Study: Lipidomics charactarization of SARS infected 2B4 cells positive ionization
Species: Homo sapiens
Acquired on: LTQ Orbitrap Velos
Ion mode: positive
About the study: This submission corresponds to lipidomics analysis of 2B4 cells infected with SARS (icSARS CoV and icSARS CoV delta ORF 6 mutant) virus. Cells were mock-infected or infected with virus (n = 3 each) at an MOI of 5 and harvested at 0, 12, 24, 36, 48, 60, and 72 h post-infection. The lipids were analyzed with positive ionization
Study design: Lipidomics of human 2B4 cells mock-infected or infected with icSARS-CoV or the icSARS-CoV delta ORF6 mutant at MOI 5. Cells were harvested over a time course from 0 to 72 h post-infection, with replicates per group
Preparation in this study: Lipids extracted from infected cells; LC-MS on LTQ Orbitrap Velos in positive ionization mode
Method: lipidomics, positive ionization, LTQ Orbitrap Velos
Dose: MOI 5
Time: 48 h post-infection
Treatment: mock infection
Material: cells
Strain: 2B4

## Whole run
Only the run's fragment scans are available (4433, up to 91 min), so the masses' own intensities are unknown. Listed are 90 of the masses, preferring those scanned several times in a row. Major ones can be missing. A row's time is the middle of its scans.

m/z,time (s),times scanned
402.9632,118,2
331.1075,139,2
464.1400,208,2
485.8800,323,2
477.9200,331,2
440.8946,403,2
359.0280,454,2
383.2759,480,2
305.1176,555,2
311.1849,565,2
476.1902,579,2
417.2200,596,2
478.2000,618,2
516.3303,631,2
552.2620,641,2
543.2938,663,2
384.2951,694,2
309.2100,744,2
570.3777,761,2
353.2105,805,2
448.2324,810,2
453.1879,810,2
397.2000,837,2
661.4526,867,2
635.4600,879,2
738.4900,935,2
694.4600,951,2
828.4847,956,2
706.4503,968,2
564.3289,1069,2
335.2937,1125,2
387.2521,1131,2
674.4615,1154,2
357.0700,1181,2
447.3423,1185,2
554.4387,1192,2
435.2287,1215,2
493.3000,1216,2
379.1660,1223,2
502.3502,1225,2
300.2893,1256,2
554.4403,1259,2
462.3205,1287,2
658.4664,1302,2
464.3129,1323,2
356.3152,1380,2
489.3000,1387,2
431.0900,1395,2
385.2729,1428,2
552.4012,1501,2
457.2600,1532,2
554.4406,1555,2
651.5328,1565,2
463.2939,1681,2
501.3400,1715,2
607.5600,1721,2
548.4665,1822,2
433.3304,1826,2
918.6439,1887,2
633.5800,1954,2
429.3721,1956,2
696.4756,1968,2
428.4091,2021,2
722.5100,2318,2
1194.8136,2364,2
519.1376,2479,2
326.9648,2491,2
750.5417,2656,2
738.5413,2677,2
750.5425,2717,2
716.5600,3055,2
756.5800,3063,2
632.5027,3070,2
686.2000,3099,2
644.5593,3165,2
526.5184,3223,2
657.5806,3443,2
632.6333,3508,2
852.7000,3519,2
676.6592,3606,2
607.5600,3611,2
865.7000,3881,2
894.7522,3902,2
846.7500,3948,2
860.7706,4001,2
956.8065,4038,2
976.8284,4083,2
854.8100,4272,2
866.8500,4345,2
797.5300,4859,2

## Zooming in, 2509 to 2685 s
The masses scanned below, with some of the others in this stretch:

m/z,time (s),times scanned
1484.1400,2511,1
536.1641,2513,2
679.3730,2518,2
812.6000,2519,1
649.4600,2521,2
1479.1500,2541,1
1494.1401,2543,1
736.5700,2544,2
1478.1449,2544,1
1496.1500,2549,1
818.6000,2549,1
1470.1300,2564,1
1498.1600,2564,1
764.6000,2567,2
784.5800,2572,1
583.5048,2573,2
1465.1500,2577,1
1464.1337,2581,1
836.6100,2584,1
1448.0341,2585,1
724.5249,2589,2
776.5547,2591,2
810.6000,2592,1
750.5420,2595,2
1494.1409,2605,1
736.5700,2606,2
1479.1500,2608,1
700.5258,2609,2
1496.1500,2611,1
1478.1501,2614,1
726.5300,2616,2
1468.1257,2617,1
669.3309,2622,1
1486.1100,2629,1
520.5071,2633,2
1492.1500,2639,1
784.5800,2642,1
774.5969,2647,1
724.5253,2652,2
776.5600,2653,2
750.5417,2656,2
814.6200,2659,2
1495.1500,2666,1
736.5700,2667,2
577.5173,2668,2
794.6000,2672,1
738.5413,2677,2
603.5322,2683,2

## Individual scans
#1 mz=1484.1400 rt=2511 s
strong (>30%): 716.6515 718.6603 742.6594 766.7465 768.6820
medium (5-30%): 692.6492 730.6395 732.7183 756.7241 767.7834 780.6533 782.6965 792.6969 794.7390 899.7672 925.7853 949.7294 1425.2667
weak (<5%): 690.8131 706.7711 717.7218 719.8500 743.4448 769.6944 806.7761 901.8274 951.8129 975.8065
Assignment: Tentative composition C84H161N2O14P2+. This ion alone may not settle the call. Some main peaks are unassigned, so the spectrum may be mixed.

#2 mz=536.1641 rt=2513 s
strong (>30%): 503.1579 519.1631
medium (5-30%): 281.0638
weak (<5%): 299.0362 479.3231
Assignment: Reads as siloxane background ion. A better scan would help confirm this.

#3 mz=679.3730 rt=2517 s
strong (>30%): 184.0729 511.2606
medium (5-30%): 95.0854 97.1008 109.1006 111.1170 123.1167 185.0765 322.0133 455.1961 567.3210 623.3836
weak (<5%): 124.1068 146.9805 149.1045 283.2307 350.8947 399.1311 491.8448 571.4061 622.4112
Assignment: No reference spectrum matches. Ranked ion formulas (unconfirmed): C42H51N2O6+ 0.15. By mass alone: 123.1167 C9H15+, 111.1170 C8H15+, 109.1006 C8H13+, 97.1008 C7H13+, 95.0854 C7H11+.

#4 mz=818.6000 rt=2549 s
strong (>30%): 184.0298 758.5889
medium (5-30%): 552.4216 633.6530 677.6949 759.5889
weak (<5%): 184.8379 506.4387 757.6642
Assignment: A weak lead: PC O-40:7, C48H84NO7P, [M+H]+. A better scan would help confirm this.
Peak formulas, by exact mass: m/z 759.5889 C46H82NO5P+•

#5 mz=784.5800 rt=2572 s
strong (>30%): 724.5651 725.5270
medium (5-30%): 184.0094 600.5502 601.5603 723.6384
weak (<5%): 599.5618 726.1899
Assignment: Tentative composition C44H83NO8P+. A better scan would help confirm this.
Peak formulas, by exact mass: m/z 600.5502 C43H70N+ | m/z 724.5651 C42H79NO6P+

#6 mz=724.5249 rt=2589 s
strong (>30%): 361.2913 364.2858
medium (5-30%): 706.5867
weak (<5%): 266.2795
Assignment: Composition C41H75NO7P+; not identified further. A better scan would help confirm this.

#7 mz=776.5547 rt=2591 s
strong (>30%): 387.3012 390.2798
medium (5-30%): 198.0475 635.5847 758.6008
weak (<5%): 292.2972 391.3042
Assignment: Composition C45H79NO7P+; not identified further. Class: Glycerophospholipids. A better scan would help confirm this.
Peak formulas, by exact mass: m/z 387.3012 C22H44O3P+ | m/z 390.2798 C27H36NO+

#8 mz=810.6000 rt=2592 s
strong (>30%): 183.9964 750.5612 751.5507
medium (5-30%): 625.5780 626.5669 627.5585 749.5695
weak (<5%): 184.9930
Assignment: Tentative composition C46H85NO8P+.

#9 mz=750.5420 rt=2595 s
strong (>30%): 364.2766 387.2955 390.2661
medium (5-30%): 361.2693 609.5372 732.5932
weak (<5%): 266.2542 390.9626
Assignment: Composition C43H77NO7P+; not identified further. A better scan would help confirm this.

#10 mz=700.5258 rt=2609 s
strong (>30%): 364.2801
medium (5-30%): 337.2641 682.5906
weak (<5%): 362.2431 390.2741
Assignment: Composition C39H75NO7P+; not identified further. A better scan would help confirm this.

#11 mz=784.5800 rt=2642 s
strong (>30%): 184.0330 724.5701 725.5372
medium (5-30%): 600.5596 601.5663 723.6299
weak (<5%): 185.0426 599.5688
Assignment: Tentative composition C44H83NO8P+. A better scan would help confirm this.

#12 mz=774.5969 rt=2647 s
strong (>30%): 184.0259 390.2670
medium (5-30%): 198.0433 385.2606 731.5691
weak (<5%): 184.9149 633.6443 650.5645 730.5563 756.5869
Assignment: Tentative composition C43H85NO8P+. A better scan would help confirm this. Some main peaks are unassigned, so the spectrum may be mixed.

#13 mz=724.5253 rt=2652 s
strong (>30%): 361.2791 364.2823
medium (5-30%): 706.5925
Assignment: Tentative composition C41H75NO7P+. A better scan would help confirm this.

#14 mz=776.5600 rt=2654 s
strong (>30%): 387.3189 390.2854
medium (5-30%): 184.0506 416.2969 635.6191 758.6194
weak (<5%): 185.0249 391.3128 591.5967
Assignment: Composition C45H79NO7P+; not identified further. A better scan would help confirm this.

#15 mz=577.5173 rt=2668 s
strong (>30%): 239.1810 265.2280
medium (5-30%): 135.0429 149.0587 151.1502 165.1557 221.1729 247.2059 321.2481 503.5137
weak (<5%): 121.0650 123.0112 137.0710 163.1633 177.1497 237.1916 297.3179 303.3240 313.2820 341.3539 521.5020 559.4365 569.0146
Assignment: Composition C37H69O4+; not identified further. A better scan would help confirm this.

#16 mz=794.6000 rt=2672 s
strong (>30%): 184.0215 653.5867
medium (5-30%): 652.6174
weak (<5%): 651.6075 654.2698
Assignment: Tentative composition C46H85NO7P+. A better scan would help confirm this.
Peak formulas, by exact mass: m/z 651.6075 C45H79O2+ | m/z 653.5867 C44H77O3+

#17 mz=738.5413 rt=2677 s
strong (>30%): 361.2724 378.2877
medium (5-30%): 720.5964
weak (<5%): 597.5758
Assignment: Tentative composition C42H77NO7P+. A better scan would help confirm this.
Peak formulas, by exact mass: m/z 361.2724 C23H37O3+

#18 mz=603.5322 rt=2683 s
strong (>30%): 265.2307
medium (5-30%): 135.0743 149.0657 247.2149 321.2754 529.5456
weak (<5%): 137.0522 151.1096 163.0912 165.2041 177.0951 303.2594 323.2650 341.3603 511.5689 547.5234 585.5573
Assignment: Composition C39H71O4+; not identified further. A better scan would help confirm this. Some main peaks are unassigned, so the spectrum may be mixed.

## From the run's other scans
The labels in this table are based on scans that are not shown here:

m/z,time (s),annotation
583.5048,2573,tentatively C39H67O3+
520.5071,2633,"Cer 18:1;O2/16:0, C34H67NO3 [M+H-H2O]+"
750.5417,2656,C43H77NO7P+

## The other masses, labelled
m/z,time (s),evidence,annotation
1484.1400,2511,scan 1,tentatively C84H161N2O14P2+ (the spectrum may be mixed)
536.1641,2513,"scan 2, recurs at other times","probably a siloxane background ion (perhaps background, or a peak's tail)"
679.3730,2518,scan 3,unassigned
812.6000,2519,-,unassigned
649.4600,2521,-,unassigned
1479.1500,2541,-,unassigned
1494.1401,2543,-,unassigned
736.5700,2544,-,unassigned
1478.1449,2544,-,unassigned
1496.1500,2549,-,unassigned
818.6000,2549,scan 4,"tentatively PC O-40:7, C48H84NO7P [M+H]+"
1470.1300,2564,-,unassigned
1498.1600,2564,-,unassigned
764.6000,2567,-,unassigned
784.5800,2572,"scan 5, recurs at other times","tentatively C44H83NO8P+ (perhaps background, or a peak's tail)"
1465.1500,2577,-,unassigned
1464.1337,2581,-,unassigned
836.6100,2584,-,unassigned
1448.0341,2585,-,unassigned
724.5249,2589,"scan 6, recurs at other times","probably C41H75NO7P+ (perhaps background, or a peak's tail)"
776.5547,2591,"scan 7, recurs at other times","probably C45H79NO7P+ (perhaps background, or a peak's tail)"
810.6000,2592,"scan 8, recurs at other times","tentatively C46H85NO8P+ (perhaps background, or a peak's tail)"
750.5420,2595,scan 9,probably C43H77NO7P+
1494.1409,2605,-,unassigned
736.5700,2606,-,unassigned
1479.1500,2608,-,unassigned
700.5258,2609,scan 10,probably C39H75NO7P+
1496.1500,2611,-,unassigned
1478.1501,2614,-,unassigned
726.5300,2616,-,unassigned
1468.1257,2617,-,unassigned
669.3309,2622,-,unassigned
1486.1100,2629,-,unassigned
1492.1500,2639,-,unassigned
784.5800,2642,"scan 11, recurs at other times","tentatively C44H83NO8P+ (perhaps background, or a peak's tail)"
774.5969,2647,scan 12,tentatively C43H85NO8P+ (the spectrum may be mixed)
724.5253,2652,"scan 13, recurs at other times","tentatively C41H75NO7P+ (perhaps background, or a peak's tail)"
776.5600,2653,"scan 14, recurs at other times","probably C45H79NO7P+ (perhaps background, or a peak's tail)"
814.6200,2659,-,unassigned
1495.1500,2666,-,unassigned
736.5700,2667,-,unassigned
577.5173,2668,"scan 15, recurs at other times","probably C37H69O4+ (perhaps background, or a peak's tail)"
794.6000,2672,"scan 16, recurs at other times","tentatively C46H85NO7P+ (perhaps background, or a peak's tail)"
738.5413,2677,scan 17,tentatively C42H77NO7P+
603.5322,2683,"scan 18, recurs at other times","probably C39H71O4+ (the spectrum may be mixed) (perhaps background, or a peak's tail)"